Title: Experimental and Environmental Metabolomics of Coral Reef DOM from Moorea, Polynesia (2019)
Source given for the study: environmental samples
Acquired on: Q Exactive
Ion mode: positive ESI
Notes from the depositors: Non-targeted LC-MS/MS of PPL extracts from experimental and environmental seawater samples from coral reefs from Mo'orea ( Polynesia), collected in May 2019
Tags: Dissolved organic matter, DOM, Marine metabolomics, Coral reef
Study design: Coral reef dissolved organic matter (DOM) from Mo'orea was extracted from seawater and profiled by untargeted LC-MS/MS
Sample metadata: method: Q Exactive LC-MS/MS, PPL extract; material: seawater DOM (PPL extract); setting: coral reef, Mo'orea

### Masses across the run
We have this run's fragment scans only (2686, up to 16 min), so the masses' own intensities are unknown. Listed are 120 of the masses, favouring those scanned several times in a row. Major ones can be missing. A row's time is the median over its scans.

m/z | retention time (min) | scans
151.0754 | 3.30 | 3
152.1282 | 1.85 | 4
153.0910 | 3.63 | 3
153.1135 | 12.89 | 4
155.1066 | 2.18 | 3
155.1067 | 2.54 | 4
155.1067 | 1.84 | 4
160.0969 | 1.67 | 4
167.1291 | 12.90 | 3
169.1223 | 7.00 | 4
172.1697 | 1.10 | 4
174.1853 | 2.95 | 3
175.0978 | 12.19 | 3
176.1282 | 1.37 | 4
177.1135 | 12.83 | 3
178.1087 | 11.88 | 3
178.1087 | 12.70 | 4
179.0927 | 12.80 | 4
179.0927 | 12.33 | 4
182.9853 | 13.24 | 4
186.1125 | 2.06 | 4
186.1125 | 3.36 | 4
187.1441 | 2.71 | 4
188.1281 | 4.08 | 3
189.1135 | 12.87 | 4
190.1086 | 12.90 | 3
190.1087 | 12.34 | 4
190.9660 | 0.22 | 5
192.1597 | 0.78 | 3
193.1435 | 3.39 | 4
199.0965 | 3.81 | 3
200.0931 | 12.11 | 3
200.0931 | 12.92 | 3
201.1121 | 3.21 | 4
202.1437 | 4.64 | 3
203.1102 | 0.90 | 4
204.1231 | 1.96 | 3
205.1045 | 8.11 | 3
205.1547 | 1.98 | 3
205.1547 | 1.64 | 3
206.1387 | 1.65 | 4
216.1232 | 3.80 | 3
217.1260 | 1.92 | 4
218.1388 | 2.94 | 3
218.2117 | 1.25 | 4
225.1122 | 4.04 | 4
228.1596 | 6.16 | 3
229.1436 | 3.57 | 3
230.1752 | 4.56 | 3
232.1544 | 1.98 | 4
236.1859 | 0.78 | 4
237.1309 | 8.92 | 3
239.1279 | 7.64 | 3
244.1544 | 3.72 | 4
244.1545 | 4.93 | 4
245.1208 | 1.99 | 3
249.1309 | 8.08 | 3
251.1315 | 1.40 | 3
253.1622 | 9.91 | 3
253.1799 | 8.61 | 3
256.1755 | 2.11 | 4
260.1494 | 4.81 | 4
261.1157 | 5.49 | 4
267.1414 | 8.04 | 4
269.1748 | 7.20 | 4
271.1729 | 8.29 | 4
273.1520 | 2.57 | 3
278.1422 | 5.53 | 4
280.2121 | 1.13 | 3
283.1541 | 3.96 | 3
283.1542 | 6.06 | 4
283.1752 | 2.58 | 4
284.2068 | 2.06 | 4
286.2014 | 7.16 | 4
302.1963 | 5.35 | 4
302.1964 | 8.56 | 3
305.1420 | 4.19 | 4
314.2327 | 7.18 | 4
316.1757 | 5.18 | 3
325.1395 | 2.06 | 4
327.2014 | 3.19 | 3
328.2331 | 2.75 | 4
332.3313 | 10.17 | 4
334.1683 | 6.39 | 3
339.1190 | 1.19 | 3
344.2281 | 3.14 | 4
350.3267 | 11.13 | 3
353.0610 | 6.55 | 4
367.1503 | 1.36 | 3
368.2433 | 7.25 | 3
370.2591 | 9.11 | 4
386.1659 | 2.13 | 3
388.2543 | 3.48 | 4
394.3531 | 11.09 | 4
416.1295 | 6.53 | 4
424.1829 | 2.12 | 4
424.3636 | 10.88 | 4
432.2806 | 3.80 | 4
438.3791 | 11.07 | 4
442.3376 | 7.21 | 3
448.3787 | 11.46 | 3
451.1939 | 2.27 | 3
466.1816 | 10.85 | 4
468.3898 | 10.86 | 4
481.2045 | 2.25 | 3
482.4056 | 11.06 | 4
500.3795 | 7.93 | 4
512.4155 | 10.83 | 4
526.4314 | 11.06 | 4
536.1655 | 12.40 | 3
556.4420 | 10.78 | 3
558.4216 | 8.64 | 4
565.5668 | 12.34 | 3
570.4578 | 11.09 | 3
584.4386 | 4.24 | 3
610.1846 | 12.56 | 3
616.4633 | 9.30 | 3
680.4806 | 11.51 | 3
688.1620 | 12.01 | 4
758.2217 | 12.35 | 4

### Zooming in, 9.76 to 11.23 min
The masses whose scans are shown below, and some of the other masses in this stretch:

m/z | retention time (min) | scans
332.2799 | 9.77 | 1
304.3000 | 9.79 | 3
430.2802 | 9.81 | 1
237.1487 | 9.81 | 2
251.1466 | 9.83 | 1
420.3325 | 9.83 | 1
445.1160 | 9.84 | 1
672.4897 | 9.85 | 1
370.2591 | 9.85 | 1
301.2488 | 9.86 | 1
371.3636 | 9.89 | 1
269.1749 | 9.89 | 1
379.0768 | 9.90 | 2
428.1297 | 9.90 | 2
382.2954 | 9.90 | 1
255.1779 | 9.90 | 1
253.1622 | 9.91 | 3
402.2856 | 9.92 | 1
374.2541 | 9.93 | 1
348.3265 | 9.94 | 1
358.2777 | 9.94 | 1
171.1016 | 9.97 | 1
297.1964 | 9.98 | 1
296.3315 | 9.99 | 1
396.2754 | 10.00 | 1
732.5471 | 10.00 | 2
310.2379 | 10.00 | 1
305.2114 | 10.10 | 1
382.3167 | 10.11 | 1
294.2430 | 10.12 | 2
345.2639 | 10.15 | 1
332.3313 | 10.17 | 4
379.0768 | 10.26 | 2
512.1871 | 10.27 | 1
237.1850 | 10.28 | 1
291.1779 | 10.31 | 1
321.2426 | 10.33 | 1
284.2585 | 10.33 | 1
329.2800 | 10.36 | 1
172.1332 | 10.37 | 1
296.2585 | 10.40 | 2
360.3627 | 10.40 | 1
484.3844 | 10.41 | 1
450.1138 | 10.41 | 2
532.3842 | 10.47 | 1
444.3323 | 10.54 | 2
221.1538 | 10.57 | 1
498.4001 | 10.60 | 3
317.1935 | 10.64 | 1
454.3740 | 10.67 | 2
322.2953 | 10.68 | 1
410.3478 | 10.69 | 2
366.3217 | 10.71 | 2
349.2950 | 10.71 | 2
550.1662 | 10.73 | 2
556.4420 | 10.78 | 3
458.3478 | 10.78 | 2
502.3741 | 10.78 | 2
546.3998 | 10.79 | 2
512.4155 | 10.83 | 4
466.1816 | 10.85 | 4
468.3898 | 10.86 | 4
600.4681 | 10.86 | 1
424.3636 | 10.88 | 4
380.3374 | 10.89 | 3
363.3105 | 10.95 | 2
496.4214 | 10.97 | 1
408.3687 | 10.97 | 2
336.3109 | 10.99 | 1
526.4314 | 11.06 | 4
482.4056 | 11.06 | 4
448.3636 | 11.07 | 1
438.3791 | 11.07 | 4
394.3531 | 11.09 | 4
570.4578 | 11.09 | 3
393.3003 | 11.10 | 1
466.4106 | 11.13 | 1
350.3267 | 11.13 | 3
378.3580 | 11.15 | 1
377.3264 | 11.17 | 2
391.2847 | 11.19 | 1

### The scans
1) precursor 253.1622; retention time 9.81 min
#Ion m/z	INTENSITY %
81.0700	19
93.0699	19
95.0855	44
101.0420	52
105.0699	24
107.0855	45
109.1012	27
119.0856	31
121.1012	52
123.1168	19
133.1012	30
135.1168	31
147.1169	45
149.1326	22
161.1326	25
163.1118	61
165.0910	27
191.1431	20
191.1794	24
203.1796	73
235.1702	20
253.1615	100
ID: Best ion formula, uncertain: C15H25OS+. (p = 0.75).
Peaks:
m/z 253.1615 C15H25OS+ precursor
m/z 203.1796 C15H23+ (loss of H2OS)
m/z 191.1794 C14H23+ (loss of CH2OS)
m/z 191.1431 C13H19O+ (loss of C2H6S)
m/z 163.1118 C11H15O+ (loss of C4H10S)
m/z 161.1326 C12H17+ (loss of C3H8OS)
m/z 149.1326 C11H17+ (loss of C4H8OS)
m/z 147.1169 C11H15+ (loss of C4H10OS)
m/z 135.1168 C10H15+ (loss of C5H10OS)
m/z 133.1012 C10H13+ (loss of C5H12OS)
m/z 123.1168 C9H15+ (loss of C6H10OS)
m/z 119.0856 C9H11+ (loss of C6H14OS)
m/z 109.1012 C8H13+ (loss of C7H12OS)
m/z 107.0855 C8H11+ (loss of C7H14OS)
m/z 105.0699 C8H9+ (loss of C7H16OS)
m/z 101.0420 C5H9S+ (loss of C10H16O)
m/z 95.0855 C7H11+ (loss of C8H14OS)
m/z 93.0699 C7H9+ (loss of C8H16OS)
m/z 81.0700 C6H9+ (loss of C9H16OS)

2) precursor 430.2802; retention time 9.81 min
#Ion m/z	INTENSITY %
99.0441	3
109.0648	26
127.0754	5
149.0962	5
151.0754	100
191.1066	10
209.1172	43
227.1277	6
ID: The ion is C22H40NO7+. (p = 0.97).
Peaks:
m/z 227.1277 C12H19O4+
m/z 209.1172 C12H17O3+
m/z 191.1066 C12H15O2+
m/z 151.0754 C9H11O2+
m/z 149.0962 C10H13O+
m/z 127.0754 C7H11O2+
m/z 109.0648 C7H9O+

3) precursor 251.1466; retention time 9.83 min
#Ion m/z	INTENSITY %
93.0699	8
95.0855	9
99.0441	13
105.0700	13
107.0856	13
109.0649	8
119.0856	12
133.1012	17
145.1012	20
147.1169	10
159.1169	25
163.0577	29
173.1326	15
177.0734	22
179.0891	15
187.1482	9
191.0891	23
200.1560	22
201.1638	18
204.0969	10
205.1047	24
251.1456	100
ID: Best ion formula, uncertain: C15H23OS+. (p = 0.76).
Peaks:
m/z 251.1456 C15H23OS+ precursor
m/z 205.1047 C13H17S+ (loss of C2H6O)
m/z 204.0969 C13H16S+•
m/z 201.1638 C15H21+ (loss of H2OS)
m/z 200.1560 C15H20+•
m/z 191.0891 C12H15S+ (loss of C3H8O)
m/z 187.1482 C14H19+ (loss of CH4OS)
m/z 179.0891 C11H15S+ (loss of C4H8O)
m/z 177.0734 C11H13S+ (loss of C4H10O)
m/z 173.1326 C13H17+ (loss of C2H6OS)
m/z 163.0577 C10H11S+ (loss of C5H12O)
m/z 159.1169 C12H15+ (loss of C3H8OS)
m/z 147.1169 C11H15+ (loss of C4H8OS)
m/z 145.1012 C11H13+ (loss of C4H10OS)
m/z 133.1012 C10H13+ (loss of C5H10OS)
m/z 119.0856 C9H11+ (loss of C6H12OS)
m/z 109.0649 C7H9O+ (loss of C8H14S)
m/z 107.0856 C8H11+ (loss of C7H12OS)
m/z 105.0700 C8H9+ (loss of C7H14OS)
m/z 95.0855 C7H11+ (loss of C8H12OS)
m/z 93.0699 C7H9+ (loss of C8H14OS)

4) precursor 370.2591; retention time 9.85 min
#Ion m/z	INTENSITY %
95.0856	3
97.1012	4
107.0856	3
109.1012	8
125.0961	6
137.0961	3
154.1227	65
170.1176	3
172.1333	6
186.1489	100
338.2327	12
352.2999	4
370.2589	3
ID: Ion C20H36NO5+, likely [M+H]+ of C20H35NO5; structure open. (p = 0.93).
Peaks:
m/z 370.2589 C20H36NO5+ precursor
m/z 338.2327 C19H32NO4+ (loss of CH4O)
m/z 186.1489 C10H20NO2+ (loss of C10H16O3)
m/z 172.1333 C9H18NO2+ (loss of C11H18O3)
m/z 154.1227 C9H16NO+
m/z 125.0961 C8H13O+
m/z 109.1012 C8H13+
m/z 97.1012 C7H13+

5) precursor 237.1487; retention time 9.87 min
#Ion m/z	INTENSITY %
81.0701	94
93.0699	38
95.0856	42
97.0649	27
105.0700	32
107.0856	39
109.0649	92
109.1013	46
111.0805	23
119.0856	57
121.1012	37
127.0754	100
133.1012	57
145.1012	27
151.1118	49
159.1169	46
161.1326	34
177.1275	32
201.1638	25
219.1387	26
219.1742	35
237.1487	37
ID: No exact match. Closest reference: Walleminone, C=C1CC(O)C(O)C(C)C(=O)CC2C1CC2(C)C ([M+H]+ 253.1798), shifted by -16.0313 (-CH4). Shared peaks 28, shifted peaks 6. That gives C14H20O3 ([M+H]+). The scaffold is a hypothesis.
Peaks:
m/z 237.1487 C14H21O3+ precursor
m/z 219.1387 C14H19O2+ (loss of H2O)
m/z 161.1326 C12H17+ (loss of C2H4O3)
m/z 159.1169 C12H15+ (loss of C2H6O3)
m/z 151.1118 C10H15O+ (loss of C4H6O2)
m/z 145.1012 C11H13+ (loss of C3H8O3)
m/z 133.1012 C10H13+ (loss of C4H8O3)
m/z 119.0856 C9H11+ (loss of C5H10O3)
m/z 111.0805 C7H11O+ (loss of C7H10O2)
m/z 109.1013 C8H13+ (loss of C6H8O3)
m/z 109.0649 C7H9O+ (loss of C7H12O2)
m/z 107.0856 C8H11+ (loss of C6H10O3)
m/z 105.0700 C8H9+ (loss of C6H12O3)
m/z 97.0649 C6H9O+ (loss of C8H12O2)
m/z 95.0856 C7H11+ (loss of C7H10O3)
m/z 93.0699 C7H9+ (loss of C7H12O3)
m/z 81.0701 C6H9+ (loss of C8H12O3)

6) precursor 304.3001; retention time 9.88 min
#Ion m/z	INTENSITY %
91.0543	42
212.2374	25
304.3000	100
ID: [M]+ of C21H38N: Benzododecinium, CCCCCCCCCCCC[N+](C)(C)Cc1ccccc1, or an isomer much like it. (p = 0.97). Class: Benzene and substituted derivatives.
Peaks:
m/z 304.3000 C21H38N+ precursor
m/z 212.2374 C14H30N+ (loss of C7H8)
m/z 91.0543 C7H7+

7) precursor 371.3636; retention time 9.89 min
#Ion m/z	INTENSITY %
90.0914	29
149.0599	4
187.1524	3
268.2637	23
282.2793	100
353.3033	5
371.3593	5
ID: [M]+ of C22H47N2O2; a weak lead is CCCCCCCCCCCCCCC(=O)NCCC[N+](C)(C)CCO or something close to it. (p = 0.51).
Structure candidates for C22H47N2O2 [M]+, most likely first:
CCCCCCCCCCCCCCC(=O)NCCC[N+](C)(C)CCO 17%
CCCCCCCCCCCCCCCC(=O)NCC[N+](C)(C)CCO (in silico) 3%
something else 80%
Peaks:
m/z 371.3593 C22H47N2O2+ precursor
m/z 282.2793 C18H36NO+ (loss of C4H11NO)
m/z 268.2637 C17H34NO+ (loss of C5H13NO)
m/z 90.0914 C4H12NO+

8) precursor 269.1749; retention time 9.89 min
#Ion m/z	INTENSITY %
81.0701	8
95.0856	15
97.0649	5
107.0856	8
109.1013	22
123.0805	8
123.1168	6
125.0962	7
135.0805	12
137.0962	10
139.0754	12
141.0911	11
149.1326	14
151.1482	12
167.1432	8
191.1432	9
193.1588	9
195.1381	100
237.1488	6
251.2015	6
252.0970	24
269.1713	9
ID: Ion C15H25O4+, likely [M+H]+ of C15H24O4; structure open. (p = 0.76).
Peaks:
m/z 237.1488 C14H21O3+ (loss of CH4O)
m/z 195.1381 C12H19O2+ (loss of C3H6O2)
m/z 193.1588 C13H21O+ (loss of C2H4O3)
m/z 191.1432 C13H19O+ (loss of C2H6O3)
m/z 167.1432 C11H19O+ (loss of C4H6O3)
m/z 151.1482 C11H19+ (loss of C4H6O4)
m/z 149.1326 C11H17+ (loss of C4H8O4)
m/z 141.0911 C8H13O2+ (loss of C7H12O2)
m/z 139.0754 C8H11O2+ (loss of C7H14O2)
m/z 137.0962 C9H13O+ (loss of C6H12O3)
m/z 135.0805 C9H11O+ (loss of C6H14O3)
m/z 125.0962 C8H13O+ (loss of C7H12O3)
m/z 123.1168 C9H15+ (loss of C6H10O4)
m/z 109.1013 C8H13+ (loss of C7H12O4)
m/z 107.0856 C8H11+ (loss of C7H14O4)
m/z 97.0649 C6H9O+ (loss of C9H16O3)
m/z 95.0856 C7H11+ (loss of C8H14O4)
m/z 81.0701 C6H9+ (loss of C9H16O4)

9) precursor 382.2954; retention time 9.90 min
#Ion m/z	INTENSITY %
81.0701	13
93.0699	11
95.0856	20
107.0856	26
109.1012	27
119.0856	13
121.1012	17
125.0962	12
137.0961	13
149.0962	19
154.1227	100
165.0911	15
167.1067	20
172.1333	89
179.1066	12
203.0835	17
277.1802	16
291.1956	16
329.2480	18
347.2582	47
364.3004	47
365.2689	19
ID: The ion is C22H40NO4+. (p = 1.00).
Peaks:
m/z 365.2689 C22H37O4+ (loss of NH3)
m/z 347.2582 C22H35O3+ (loss of H2O + NH3)
m/z 329.2480 C22H33O2+ (loss of 2 H2O + NH3)
m/z 179.1066 C11H15O2+
m/z 172.1333 C9H18NO2+
m/z 167.1067 C10H15O2+
m/z 165.0911 C10H13O2+
m/z 154.1227 C9H16NO+
m/z 149.0962 C10H13O+
m/z 137.0961 C9H13O+
m/z 125.0962 C8H13O+
m/z 119.0856 C9H11+
m/z 109.1012 C8H13+
m/z 107.0856 C8H11+
m/z 95.0856 C7H11+
m/z 93.0699 C7H9+
m/z 81.0701 C6H9+

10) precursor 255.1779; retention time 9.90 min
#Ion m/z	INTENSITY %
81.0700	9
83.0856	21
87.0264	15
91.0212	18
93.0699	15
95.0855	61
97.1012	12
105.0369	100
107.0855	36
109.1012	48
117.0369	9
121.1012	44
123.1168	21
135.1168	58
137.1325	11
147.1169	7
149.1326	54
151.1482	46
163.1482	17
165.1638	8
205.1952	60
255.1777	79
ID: Best ion formula, uncertain: C15H27OS+. (p = 0.76).
Peaks:
m/z 255.1777 C15H27OS+ precursor
m/z 205.1952 C15H25+ (loss of H2OS)
m/z 165.1638 C12H21+ (loss of C3H6OS)
m/z 163.1482 C12H19+ (loss of C3H8OS)
m/z 151.1482 C11H19+ (loss of C4H8OS)
m/z 149.1326 C11H17+ (loss of C4H10OS)
m/z 147.1169 C11H15+
m/z 137.1325 C10H17+ (loss of C5H10OS)
m/z 135.1168 C10H15+ (loss of C5H12OS)
m/z 123.1168 C9H15+ (loss of C6H12OS)
m/z 117.0369 C5H9OS+ (loss of C10H18)
m/z 109.1012 C8H13+ (loss of C7H14OS)
m/z 107.0855 C8H11+ (loss of C7H16OS)
m/z 105.0369 C4H9OS+ (loss of C11H18)
m/z 97.1012 C7H13+ (loss of C8H14OS)
m/z 95.0855 C7H11+ (loss of C8H16OS)
m/z 93.0699 C7H9+ (loss of C8H18OS)
m/z 91.0212 C3H7OS+ (loss of C12H20)
m/z 87.0264 C4H7S+ (loss of C11H20O)
m/z 83.0856 C6H11+ (loss of C9H16OS)
m/z 81.0700 C6H9+ (loss of C9H18OS)

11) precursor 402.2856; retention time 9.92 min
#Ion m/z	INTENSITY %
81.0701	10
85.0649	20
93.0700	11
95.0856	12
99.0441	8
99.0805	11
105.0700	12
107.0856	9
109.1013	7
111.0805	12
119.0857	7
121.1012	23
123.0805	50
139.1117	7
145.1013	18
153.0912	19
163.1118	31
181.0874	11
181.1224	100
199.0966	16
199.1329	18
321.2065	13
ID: Ion C21H40NO6+, likely [M+NH4]+ of C21H36O6; structure open. (p = 0.90).
Peaks:
m/z 321.2065 C19H29O4+
m/z 199.1329 C11H19O3+
m/z 199.0966 C10H15O4+
m/z 181.1224 C11H17O2+
m/z 163.1118 C11H15O+
m/z 153.0912 C9H13O2+
m/z 145.1013 C11H13+
m/z 139.1117 C9H15O+
m/z 119.0857 C9H11+
m/z 111.0805 C7H11O+
m/z 109.1013 C8H13+
m/z 107.0856 C8H11+
m/z 105.0700 C8H9+
m/z 99.0805 C6H11O+
m/z 99.0441 C5H7O2+
m/z 95.0856 C7H11+
m/z 93.0700 C7H9+
m/z 85.0649 C5H9O+
m/z 81.0701 C6H9+

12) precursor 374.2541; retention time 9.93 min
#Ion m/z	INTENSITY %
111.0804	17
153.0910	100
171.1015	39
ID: The ion is C19H36NO6+. (p = 0.98).
Peaks:
m/z 171.1015 C9H15O3+
m/z 153.0910 C9H13O2+
m/z 111.0804 C7H11O+

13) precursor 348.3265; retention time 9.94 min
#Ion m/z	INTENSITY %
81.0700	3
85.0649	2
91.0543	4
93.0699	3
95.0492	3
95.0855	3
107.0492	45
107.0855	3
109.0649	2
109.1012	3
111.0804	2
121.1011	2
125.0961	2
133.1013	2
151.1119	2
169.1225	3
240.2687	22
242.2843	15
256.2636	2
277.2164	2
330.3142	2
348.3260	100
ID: The ion is C23H42NO+. (p = 0.99).
Peaks:
m/z 348.3260 C23H42NO+ precursor
m/z 256.2636 C16H34NO+ (loss of C7H8)
m/z 242.2843 C16H36N+ (loss of C7H6O)
m/z 240.2687 C16H34N+ (loss of C7H8O)
m/z 133.1013 C10H13+
m/z 125.0961 C8H13O+
m/z 111.0804 C7H11O+
m/z 109.1012 C8H13+
m/z 109.0649 C7H9O+
m/z 107.0855 C8H11+
m/z 107.0492 C7H7O+
m/z 95.0855 C7H11+
m/z 95.0492 C6H7O+
m/z 93.0699 C7H9+
m/z 91.0543 C7H7+
m/z 85.0649 C5H9O+
m/z 81.0700 C6H9+

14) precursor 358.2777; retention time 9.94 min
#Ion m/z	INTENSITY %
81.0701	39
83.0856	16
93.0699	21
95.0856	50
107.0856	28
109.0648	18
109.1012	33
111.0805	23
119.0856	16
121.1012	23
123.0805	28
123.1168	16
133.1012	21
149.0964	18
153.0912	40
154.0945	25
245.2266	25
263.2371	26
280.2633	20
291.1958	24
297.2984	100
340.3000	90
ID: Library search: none. Formula: undetermined. Low-mass fragments fit 153.0912 C9H13O2+, 149.0964 C10H13O+, 133.1012 C10H13+, 123.1168 C9H15+, 119.0856 C9H11+, 111.0805 C7H11O+, 109.1012 C8H13+, 109.0648 C7H9O+, 107.0856 C8H11+, 95.0856 C7H11+, 93.0699 C7H9+, 83.0856 C6H11+, 81.0701 C6H9+.

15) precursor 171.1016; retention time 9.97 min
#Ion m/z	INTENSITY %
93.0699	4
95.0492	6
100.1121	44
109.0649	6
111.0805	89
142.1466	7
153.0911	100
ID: The ion is C9H15O3+. (p = 1.00).
Peaks:
m/z 153.0911 C9H13O2+ (loss of H2O)
m/z 111.0805 C7H11O+ (loss of C2H4O2)
m/z 109.0649 C7H9O+ (loss of C2H6O2)
m/z 95.0492 C6H7O+ (loss of C3H8O2)

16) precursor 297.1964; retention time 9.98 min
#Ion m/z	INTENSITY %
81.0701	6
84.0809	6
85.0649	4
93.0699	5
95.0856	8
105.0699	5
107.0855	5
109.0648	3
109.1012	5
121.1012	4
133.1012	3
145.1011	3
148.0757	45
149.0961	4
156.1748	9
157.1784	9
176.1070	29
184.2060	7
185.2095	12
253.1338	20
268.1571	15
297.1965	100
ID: Ion C19H25N2O+, likely [M+H]+ of C19H24N2O; structure open. (p = 0.95).
Peaks:
m/z 297.1965 C19H25N2O+ precursor
m/z 268.1571 C17H20N2O+•
m/z 253.1338 C16H17N2O+ (loss of C3H8)
m/z 176.1070 C11H14NO+ (loss of C8H11N)
m/z 149.0961 C10H13O+ (loss of C9H12N2)
m/z 148.0757 C9H10NO+ (loss of C10H15N)
m/z 145.1011 C11H13+ (loss of C8H12N2O)
m/z 133.1012 C10H13+ (loss of C9H12N2O)
m/z 109.1012 C8H13+ (loss of C11H12N2O)
m/z 109.0648 C7H9O+ (loss of C12H16N2)
m/z 107.0855 C8H11+ (loss of C11H14N2O)
m/z 105.0699 C8H9+ (loss of C11H16N2O)
m/z 95.0856 C7H11+
m/z 93.0699 C7H9+
m/z 85.0649 C5H9O+
m/z 84.0809 C5H10N+
m/z 81.0701 C6H9+

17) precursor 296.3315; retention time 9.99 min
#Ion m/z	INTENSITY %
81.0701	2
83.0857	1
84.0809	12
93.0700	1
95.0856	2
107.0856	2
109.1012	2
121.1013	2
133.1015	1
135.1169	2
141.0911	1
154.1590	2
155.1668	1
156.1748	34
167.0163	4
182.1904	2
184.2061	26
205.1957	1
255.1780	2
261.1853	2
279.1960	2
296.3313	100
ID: Ion C20H42N+, likely [M]+ of C20H42N; structure open. (p = 0.74).
Peaks:
m/z 296.3313 C20H42N+ precursor
m/z 184.2061 C12H26N+ (loss of C8H16)
m/z 182.1904 C12H24N+ (loss of C8H18)
m/z 156.1748 C10H22N+ (loss of C10H20)
m/z 154.1590 C10H20N+ (loss of C10H22)
m/z 109.1012 C8H13+
m/z 95.0856 C7H11+
m/z 84.0809 C5H10N+
m/z 81.0701 C6H9+

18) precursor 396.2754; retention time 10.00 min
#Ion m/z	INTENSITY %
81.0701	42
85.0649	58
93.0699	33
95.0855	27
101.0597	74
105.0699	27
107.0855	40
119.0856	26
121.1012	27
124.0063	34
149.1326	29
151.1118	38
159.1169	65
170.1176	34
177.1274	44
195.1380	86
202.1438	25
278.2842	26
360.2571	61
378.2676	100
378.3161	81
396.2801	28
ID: Best ion formula, uncertain: C22H38NO5+. (p = 0.66).
Peaks:
m/z 278.2842 C19H36N+ (loss of C3H2O5)
m/z 202.1438 C10H20NO3+ (loss of C12H18O2)
m/z 195.1380 C12H19O2+
m/z 177.1274 C12H17O+
m/z 170.1176 C9H16NO2+
m/z 159.1169 C12H15+
m/z 151.1118 C10H15O+
m/z 149.1326 C11H17+
m/z 119.0856 C9H11+
m/z 107.0855 C8H11+
m/z 105.0699 C8H9+
m/z 101.0597 C5H9O2+
m/z 95.0855 C7H11+
m/z 93.0699 C7H9+
m/z 85.0649 C5H9O+
m/z 81.0701 C6H9+

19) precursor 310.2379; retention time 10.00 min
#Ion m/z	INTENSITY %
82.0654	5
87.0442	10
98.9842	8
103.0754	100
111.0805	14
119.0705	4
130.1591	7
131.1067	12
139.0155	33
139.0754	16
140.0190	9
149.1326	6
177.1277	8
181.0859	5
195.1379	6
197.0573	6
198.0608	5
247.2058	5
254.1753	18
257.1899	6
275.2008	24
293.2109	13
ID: Ion C18H32NO3+, likely [M+H]+ of C18H31NO3; structure open. (p = 0.75).
Peaks:
m/z 293.2109 C18H29O3+ (loss of NH3)
m/z 275.2008 C18H27O2+ (loss of H2O + NH3)
m/z 257.1899 C18H25O+ (loss of 2 H2O + NH3)
m/z 254.1753 C14H24NO3+ (loss of C4H8)
m/z 247.2058 C17H27O+ (loss of CH5NO2)
m/z 195.1379 C12H19O2+ (loss of C6H13NO)
m/z 181.0859 C10H13O3+ (loss of C8H19N)
m/z 177.1277 C12H17O+ (loss of C6H15NO2)
m/z 149.1326 C11H17+ (loss of C7H15NO3)
m/z 139.0754 C8H11O2+ (loss of C10H21NO)
m/z 131.1067 C7H15O2+ (loss of C11H17NO)
m/z 130.1591 C8H20N+ (loss of C10H12O3)
m/z 119.0705 C5H11O3+ (loss of C13H21N)
m/z 111.0805 C7H11O+ (loss of C11H21NO2)
m/z 103.0754 C5H11O2+
m/z 87.0442 C4H7O2+
m/z 82.0654 C5H8N+

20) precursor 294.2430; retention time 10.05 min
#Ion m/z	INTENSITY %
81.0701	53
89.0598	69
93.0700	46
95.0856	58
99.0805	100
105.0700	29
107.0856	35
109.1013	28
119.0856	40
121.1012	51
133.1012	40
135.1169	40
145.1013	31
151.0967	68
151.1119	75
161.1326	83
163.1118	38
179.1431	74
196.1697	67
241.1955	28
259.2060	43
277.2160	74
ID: The ion is C18H32NO2+. (p = 0.91).
Peaks:
m/z 277.2160 C18H29O2+ (loss of NH3)
m/z 259.2060 C18H27O+ (loss of H2O + NH3)
m/z 241.1955 C18H25+ (loss of 2 H2O + NH3)
m/z 196.1697 C12H22NO+ (loss of C6H10O)
m/z 179.1431 C12H19O+ (loss of C6H13NO)
m/z 163.1118 C11H15O+ (loss of C7H17NO)
m/z 161.1326 C12H17+ (loss of C6H15NO2)
m/z 151.1119 C10H15O+ (loss of C8H17NO)
m/z 145.1013 C11H13+
m/z 135.1169 C10H15+ (loss of C8H17NO2)
m/z 133.1012 C10H13+ (loss of C8H19NO2)
m/z 119.0856 C9H11+ (loss of C9H21NO2)
m/z 109.1013 C8H13+ (loss of C10H19NO2)
m/z 107.0856 C8H11+ (loss of C10H21NO2)
m/z 105.0700 C8H9+ (loss of C10H23NO2)
m/z 99.0805 C6H11O+ (loss of C12H21NO)
m/z 95.0856 C7H11+ (loss of C11H21NO2)
m/z 93.0700 C7H9+
m/z 81.0701 C6H9+

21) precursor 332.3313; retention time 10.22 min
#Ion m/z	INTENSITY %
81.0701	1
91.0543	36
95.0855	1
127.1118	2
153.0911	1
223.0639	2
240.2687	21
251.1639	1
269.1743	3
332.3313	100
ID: [M]+ of C23H42N: Benzyl-dimethyl-tetradecylammonium, CCCCCCCCCCCCCC[N+](C)(C)Cc1ccccc1, or an isomer much like it. (p = 0.95).
Peaks:
m/z 332.3313 C23H42N+ precursor
m/z 240.2687 C16H34N+ (loss of C7H8)
m/z 91.0543 C7H7+

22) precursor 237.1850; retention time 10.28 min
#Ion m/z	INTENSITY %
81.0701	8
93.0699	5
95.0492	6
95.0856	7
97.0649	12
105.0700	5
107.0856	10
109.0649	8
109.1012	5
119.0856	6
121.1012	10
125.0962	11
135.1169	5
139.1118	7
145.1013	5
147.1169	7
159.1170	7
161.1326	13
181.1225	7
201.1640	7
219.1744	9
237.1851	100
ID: Ion C15H25O2+, likely [M+H]+ of C15H24O2; structure open. (p = 0.84).
Peaks:
m/z 237.1851 C15H25O2+ precursor
m/z 219.1744 C15H23O+ (loss of H2O)
m/z 201.1640 C15H21+ (loss of 2 H2O)
m/z 181.1225 C11H17O2+ (loss of C4H8)
m/z 161.1326 C12H17+ (loss of C3H8O2)
m/z 159.1170 C12H15+
m/z 147.1169 C11H15+ (loss of C4H10O2)
m/z 139.1118 C9H15O+ (loss of C6H10O)
m/z 135.1169 C10H15+ (loss of C5H10O2)
m/z 125.0962 C8H13O+ (loss of C7H12O)
m/z 119.0856 C9H11+ (loss of C6H14O2)
m/z 109.1012 C8H13+ (loss of C7H12O2)
m/z 109.0649 C7H9O+ (loss of C8H16O)
m/z 107.0856 C8H11+ (loss of C7H14O2)
m/z 105.0700 C8H9+ (loss of C7H16O2)
m/z 97.0649 C6H9O+ (loss of C9H16O)
m/z 95.0856 C7H11+ (loss of C8H14O2)
m/z 95.0492 C6H7O+ (loss of C9H18O)
m/z 93.0699 C7H9+ (loss of C8H16O2)
m/z 81.0701 C6H9+ (loss of C9H16O2)

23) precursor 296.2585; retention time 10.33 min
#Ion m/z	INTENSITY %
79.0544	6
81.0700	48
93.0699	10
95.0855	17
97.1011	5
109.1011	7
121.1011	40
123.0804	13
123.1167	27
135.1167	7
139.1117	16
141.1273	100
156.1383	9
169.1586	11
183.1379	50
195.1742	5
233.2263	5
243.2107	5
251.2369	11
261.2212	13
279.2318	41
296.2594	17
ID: The ion is C18H34NO2+. (p = 1.00).
Peaks:
m/z 296.2594 C18H34NO2+ precursor
m/z 279.2318 C18H31O2+ (loss of NH3)
m/z 261.2212 C18H29O+ (loss of H2O + NH3)
m/z 251.2369 C17H31O+ (loss of CH3NO)
m/z 243.2107 C18H27+ (loss of 2 H2O + NH3)
m/z 233.2263 C17H29+ (loss of CH5NO2)
m/z 195.1742 C13H23O+ (loss of C5H11NO)
m/z 183.1379 C11H19O2+ (loss of C7H15N)
m/z 169.1586 C11H21O+ (loss of C7H13NO)
m/z 156.1383 C9H18NO+ (loss of C9H16O)
m/z 141.1273 C9H17O+ (loss of C9H17NO)
m/z 139.1117 C9H15O+ (loss of C9H19NO)
m/z 135.1167 C10H15+ (loss of C8H19NO2)
m/z 123.1167 C9H15+ (loss of C9H19NO2)
m/z 109.1011 C8H13+ (loss of C10H21NO2)
m/z 97.1011 C7H13+ (loss of C11H21NO2)
m/z 95.0855 C7H11+
m/z 93.0699 C7H9+
m/z 81.0700 C6H9+
m/z 79.0544 C6H7+

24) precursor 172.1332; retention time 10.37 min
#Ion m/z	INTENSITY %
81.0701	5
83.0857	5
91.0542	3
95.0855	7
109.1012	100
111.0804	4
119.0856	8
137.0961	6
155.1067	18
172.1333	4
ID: Ion C9H18NO2+, likely [M+NH4]+ of C9H14O2; structure open. (p = 0.83).
Peaks:
m/z 172.1333 C9H18NO2+ precursor
m/z 155.1067 C9H15O2+ (loss of NH3)
m/z 137.0961 C9H13O+ (loss of H2O + NH3)
m/z 119.0856 C9H11+ (loss of 2 H2O + NH3)
m/z 111.0804 C7H11O+ (loss of C2H7NO)
m/z 109.1012 C8H13+ (loss of CH5NO2)
m/z 95.0855 C7H11+ (loss of C2H7NO2)
m/z 83.0857 C6H11+ (loss of C3H7NO2)
m/z 81.0701 C6H9+ (loss of C3H9NO2)

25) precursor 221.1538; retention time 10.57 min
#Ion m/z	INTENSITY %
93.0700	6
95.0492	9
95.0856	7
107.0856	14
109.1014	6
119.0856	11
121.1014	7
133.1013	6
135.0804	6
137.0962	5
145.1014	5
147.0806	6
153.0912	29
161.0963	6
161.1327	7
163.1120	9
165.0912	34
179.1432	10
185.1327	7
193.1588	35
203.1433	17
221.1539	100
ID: Ion C14H21O2+, likely [M+H]+ of C14H20O2; structure open. (p = 0.94).
Peaks:
m/z 221.1539 C14H21O2+ precursor
m/z 203.1433 C14H19O+ (loss of H2O)
m/z 193.1588 C13H21O+ (loss of CO)
m/z 185.1327 C14H17+ (loss of 2 H2O)
m/z 179.1432 C12H19O+ (loss of C2H2O)
m/z 165.0912 C10H13O2+ (loss of C4H8)
m/z 163.1120 C11H15O+ (loss of C3H6O)
m/z 161.1327 C12H17+ (loss of C2H4O2)
m/z 161.0963 C11H13O+ (loss of C3H8O)
m/z 153.0912 C9H13O2+ (loss of C5H8)
m/z 147.0806 C10H11O+ (loss of C4H10O)
m/z 145.1014 C11H13+ (loss of C3H8O2)
m/z 137.0962 C9H13O+ (loss of C5H8O)
m/z 135.0804 C9H11O+ (loss of C5H10O)
m/z 133.1013 C10H13+ (loss of C4H8O2)
m/z 119.0856 C9H11+ (loss of C5H10O2)
m/z 109.1014 C8H13+ (loss of C6H8O2)
m/z 107.0856 C8H11+ (loss of C6H10O2)
m/z 95.0856 C7H11+ (loss of C7H10O2)
m/z 95.0492 C6H7O+ (loss of C8H14O)
m/z 93.0700 C7H9+ (loss of C7H12O2)

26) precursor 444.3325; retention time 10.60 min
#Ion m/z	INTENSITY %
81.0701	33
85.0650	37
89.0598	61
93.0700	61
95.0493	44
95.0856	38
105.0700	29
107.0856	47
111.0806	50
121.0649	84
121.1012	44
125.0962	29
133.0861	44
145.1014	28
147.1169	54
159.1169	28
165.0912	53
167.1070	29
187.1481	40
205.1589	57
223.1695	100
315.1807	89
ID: Best ion formula, uncertain: C24H46NO6+. (p = 0.81).
Structure candidates for C24H42O6 [M+NH4]+, most likely first:
CCCCCCCC1(CCC2C(O)CC(O)C2CC=CCCCC(=O)O)OCCO1 (in silico) 11%
something else 89%
Peaks:
m/z 315.1807 C16H27O6+ (loss of C8H19N)
m/z 223.1695 C14H23O2+
m/z 205.1589 C14H21O+
m/z 187.1481 C14H19+
m/z 167.1070 C10H15O2+
m/z 165.0912 C10H13O2+
m/z 159.1169 C12H15+
m/z 147.1169 C11H15+
m/z 145.1014 C11H13+
m/z 125.0962 C8H13O+
m/z 121.0649 C8H9O+
m/z 111.0806 C7H11O+
m/z 107.0856 C8H11+
m/z 105.0700 C8H9+
m/z 95.0856 C7H11+
m/z 95.0493 C6H7O+
m/z 93.0700 C7H9+
m/z 85.0650 C5H9O+
m/z 81.0701 C6H9+

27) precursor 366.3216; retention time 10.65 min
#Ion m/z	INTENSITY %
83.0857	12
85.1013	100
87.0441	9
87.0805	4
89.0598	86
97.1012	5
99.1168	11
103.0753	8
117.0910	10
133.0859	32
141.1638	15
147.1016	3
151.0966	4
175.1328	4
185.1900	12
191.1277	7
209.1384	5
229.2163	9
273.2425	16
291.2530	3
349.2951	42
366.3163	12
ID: Ion C19H44NO5+, likely [M+NH4]+ of C19H40O5; structure open. (p = 0.99).
Peaks:
m/z 349.2951 C19H41O5+ (loss of NH3)
m/z 273.2425 C16H33O3+
m/z 209.1384 C9H21O5+ (loss of C10H23N)
m/z 191.1277 C9H19O4+
m/z 185.1900 C12H25O+
m/z 151.0966 C6H15O4+
m/z 141.1638 C10H21+
m/z 117.0910 C6H13O2+
m/z 103.0753 C5H11O2+
m/z 99.1168 C7H15+
m/z 97.1012 C7H13+
m/z 87.0441 C4H7O2+
m/z 85.1013 C6H13+
m/z 83.0857 C6H11+

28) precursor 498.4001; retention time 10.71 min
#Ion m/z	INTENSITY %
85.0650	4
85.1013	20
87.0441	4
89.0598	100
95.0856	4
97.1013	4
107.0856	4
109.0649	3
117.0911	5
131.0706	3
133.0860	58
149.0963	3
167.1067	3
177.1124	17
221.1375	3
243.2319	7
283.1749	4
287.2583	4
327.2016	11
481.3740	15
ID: Ion C25H56NO8+, likely [M+NH4]+ of C25H52O8; structure open. (p = 0.96).
Structure candidates for C25H52O8 [M+NH4]+, most likely first:
CCCCCCCCCCCOCCOCCOCCOCCOCCOCCOCCO 53%
something else 47%
Peaks:
m/z 481.3740 C25H53O8+ (loss of NH3)
m/z 327.2016 C14H31O8+ (loss of C11H25N)
m/z 243.2319 C15H31O2+
m/z 177.1124 C8H17O4+
m/z 133.0860 C6H13O3+
m/z 117.0911 C6H13O2+
m/z 89.0598 C4H9O2+
m/z 87.0441 C4H7O2+
m/z 85.1013 C6H13+

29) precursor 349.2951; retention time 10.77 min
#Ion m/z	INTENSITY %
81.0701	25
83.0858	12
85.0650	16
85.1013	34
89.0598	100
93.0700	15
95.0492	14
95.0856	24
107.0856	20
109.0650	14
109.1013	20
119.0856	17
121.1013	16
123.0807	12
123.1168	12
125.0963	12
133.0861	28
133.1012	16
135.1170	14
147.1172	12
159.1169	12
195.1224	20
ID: Elutes with scan 27, and together they fit one molecule, C19H40O5, as [M+NH4]+ there and [M+H]+ here. So this ion is probably C19H41O5+.
Structure candidates for C19H40O5 [M+H]+, most likely first:
2-[2-[2-(2-undecoxyethoxy)ethoxy]ethoxy]ethanol, CCCCCCCCCCCOCCOCCOCCOCCO 11%
something else 89%
Peaks:
m/z 195.1224 C8H19O5+ (loss of C11H22)
m/z 159.1169 C12H15+
m/z 147.1172 C11H15+
m/z 135.1170 C10H15+
m/z 133.1012 C10H13+
m/z 125.0963 C8H13O+
m/z 123.1168 C9H15+
m/z 119.0856 C9H11+
m/z 109.1013 C8H13+
m/z 109.0650 C7H9O+
m/z 107.0856 C8H11+
m/z 95.0856 C7H11+
m/z 95.0492 C6H7O+
m/z 93.0700 C7H9+
m/z 85.1013 C6H13+
m/z 85.0650 C5H9O+
m/z 83.0858 C6H11+
m/z 81.0701 C6H9+

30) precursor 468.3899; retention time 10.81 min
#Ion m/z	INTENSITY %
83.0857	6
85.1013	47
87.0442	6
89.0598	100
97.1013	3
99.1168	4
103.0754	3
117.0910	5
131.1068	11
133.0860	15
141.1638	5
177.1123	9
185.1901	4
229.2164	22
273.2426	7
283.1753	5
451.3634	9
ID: Ion C24H54NO7+, likely [M+NH4]+ of C24H50O7; structure open. (p = 0.99). Class: Organooxygen compounds.
Peaks:
m/z 451.3634 C24H51O7+ (loss of NH3)
m/z 283.1753 C12H27O7+ (loss of C12H27N)
m/z 229.2164 C14H29O2+
m/z 141.1638 C10H21+
m/z 131.1068 C7H15O2+
m/z 117.0910 C6H13O2+
m/z 99.1168 C7H15+
m/z 87.0442 C4H7O2+
m/z 85.1013 C6H13+
m/z 83.0857 C6H11+

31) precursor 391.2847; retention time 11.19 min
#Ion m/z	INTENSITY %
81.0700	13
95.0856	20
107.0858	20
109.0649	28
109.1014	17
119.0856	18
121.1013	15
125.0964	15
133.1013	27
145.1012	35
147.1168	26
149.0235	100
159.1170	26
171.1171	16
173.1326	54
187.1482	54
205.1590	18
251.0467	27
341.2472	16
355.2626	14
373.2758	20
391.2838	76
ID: The ion is C24H39O4+. (p = 0.99).
Peaks:
m/z 391.2838 C24H39O4+ precursor
m/z 355.2626 C24H35O2+ (loss of 2 H2O)
m/z 341.2472 C23H33O2+
m/z 205.1590 C14H21O+ (loss of C10H18O3)
m/z 187.1482 C14H19+
m/z 173.1326 C13H17+
m/z 171.1171 C13H15+
m/z 159.1170 C12H15+
m/z 149.0235 C8H5O3+
m/z 147.1168 C11H15+
m/z 145.1012 C11H13+
m/z 133.1013 C10H13+
m/z 125.0964 C8H13O+
m/z 119.0856 C9H11+
m/z 109.1014 C8H13+
m/z 109.0649 C7H9O+
m/z 107.0858 C8H11+
m/z 95.0856 C7H11+
m/z 81.0700 C6H9+

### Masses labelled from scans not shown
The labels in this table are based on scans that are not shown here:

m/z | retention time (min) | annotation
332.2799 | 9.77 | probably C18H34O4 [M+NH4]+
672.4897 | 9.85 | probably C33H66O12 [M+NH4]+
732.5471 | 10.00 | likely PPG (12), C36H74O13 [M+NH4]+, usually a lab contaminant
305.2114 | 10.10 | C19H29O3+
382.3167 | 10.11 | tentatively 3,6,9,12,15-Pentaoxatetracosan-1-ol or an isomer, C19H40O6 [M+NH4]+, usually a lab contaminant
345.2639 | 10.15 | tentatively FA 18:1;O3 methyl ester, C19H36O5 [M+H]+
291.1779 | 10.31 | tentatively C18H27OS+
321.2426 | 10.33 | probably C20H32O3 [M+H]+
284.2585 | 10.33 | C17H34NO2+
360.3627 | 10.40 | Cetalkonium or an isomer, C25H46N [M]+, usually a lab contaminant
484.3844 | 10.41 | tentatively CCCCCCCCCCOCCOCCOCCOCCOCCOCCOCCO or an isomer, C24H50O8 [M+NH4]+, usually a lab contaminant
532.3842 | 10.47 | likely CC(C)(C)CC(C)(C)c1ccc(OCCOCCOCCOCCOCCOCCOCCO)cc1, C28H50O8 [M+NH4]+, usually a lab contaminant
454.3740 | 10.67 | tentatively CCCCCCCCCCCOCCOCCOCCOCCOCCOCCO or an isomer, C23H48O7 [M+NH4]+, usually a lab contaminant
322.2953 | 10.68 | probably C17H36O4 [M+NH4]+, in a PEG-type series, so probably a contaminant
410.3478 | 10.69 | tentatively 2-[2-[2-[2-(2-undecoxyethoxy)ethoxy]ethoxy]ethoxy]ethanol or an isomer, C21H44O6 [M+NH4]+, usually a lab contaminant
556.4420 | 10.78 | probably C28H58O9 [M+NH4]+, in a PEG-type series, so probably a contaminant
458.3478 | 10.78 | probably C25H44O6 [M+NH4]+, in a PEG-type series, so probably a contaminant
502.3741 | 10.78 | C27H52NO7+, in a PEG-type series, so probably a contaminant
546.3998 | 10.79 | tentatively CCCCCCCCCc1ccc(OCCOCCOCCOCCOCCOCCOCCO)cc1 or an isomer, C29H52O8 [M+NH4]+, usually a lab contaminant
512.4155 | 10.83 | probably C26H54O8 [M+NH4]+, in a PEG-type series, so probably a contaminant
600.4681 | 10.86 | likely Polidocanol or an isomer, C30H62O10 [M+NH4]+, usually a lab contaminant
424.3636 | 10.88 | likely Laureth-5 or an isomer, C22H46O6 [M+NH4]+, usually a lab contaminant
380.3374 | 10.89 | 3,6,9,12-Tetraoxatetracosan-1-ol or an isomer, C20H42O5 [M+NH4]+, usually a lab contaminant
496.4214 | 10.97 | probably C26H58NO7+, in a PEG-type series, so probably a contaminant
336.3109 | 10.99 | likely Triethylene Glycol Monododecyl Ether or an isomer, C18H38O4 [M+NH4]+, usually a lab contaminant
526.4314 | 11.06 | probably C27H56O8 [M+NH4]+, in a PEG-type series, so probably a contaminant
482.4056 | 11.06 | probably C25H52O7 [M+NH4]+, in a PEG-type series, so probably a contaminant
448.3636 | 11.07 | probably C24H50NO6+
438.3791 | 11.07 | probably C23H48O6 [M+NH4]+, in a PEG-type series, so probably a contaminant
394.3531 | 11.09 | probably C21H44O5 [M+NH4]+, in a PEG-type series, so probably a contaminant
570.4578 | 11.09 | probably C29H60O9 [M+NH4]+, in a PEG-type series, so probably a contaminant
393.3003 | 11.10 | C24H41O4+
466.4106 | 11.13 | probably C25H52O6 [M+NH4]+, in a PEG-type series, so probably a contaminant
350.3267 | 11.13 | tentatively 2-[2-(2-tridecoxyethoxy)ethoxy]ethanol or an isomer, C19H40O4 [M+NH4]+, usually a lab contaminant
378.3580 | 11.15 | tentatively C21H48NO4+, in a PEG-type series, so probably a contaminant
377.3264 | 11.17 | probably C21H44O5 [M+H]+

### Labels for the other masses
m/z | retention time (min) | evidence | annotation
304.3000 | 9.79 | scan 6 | Benzododecinium or an isomer, C21H38N [M]+, usually a lab contaminant
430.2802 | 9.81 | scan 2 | C22H40NO7+
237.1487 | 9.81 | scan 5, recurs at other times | probably C14H20O3 [M+H]+ (perhaps background, or a peak's tail)
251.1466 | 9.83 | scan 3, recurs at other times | tentatively C15H23OS+ (perhaps background, or a peak's tail)
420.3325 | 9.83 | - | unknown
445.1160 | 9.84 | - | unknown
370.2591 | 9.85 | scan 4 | probably C20H35NO5 [M+H]+
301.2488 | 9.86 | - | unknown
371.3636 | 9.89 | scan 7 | tentatively CCCCCCCCCCCCCCC(=O)NCCC[N+](C)(C)CCO or an isomer, C22H47N2O2 [M]+
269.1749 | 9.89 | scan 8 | probably C15H24O4 [M+H]+
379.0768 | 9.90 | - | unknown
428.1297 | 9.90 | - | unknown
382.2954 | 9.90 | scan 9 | C22H40NO4+
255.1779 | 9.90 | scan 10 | tentatively C15H27OS+
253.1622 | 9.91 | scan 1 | tentatively C15H25OS+
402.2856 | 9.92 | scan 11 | probably C21H36O6 [M+NH4]+
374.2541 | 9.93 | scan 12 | C19H36NO6+
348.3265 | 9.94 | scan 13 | C23H42NO+
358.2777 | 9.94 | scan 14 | unknown
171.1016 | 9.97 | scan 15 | C9H15O3+
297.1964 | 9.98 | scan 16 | probably C19H24N2O [M+H]+
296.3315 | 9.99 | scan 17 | probably C20H42N [M]+
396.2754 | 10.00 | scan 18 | tentatively C22H38NO5+
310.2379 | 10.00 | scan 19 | probably C18H31NO3 [M+H]+
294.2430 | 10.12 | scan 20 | C18H32NO2+
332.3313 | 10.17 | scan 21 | Benzyl-dimethyl-tetradecylammonium or an isomer, C23H42N [M]+, usually a lab contaminant
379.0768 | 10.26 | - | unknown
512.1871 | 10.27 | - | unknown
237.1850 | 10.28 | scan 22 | probably C15H24O2 [M+H]+
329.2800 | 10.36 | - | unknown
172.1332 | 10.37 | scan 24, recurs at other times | probably C9H14O2 [M+NH4]+ (perhaps background, or a peak's tail)
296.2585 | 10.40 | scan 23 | C18H34NO2+
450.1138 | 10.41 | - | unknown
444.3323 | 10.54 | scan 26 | tentatively C24H46NO6+, in a PEG-type series, so probably a contaminant
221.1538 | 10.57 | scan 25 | probably C14H20O2 [M+H]+
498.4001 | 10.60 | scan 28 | probably C25H52O8 [M+NH4]+, in a PEG-type series, so probably a contaminant
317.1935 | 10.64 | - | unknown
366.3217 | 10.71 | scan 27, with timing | probably [M+NH4]+ of the molecule that gives 349.2950 (C19H40O5)
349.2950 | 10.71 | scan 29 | probably C19H40O5 [M+H]+
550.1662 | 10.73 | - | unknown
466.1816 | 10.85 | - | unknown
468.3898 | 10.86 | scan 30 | probably C24H50O7 [M+NH4]+, in a PEG-type series, so probably a contaminant
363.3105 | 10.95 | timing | probably [M+H]+ of the molecule that gives 380.3374 (3,6,9,12-Tetraoxatetracosan-1-ol or an isomer), usually a lab contaminant
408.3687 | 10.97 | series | probably a PEG-type polymer or detergent, one of a series 44.026 Da apart in neutral mass
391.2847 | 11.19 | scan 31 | C24H39O4+

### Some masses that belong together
- At 10.71 min, 2 masses probably come from one molecule, C19H40O5: 349.2950 [M+H]+ and 366.3217 [M+NH4]+.
- At 10.89 min, 2 masses probably come from one molecule, 3,6,9,12-Tetraoxatetracosan-1-ol or an isomer (C20H42O5), usually a lab contaminant: 380.3374 [M+NH4]+ and 363.3105 [M+H]+.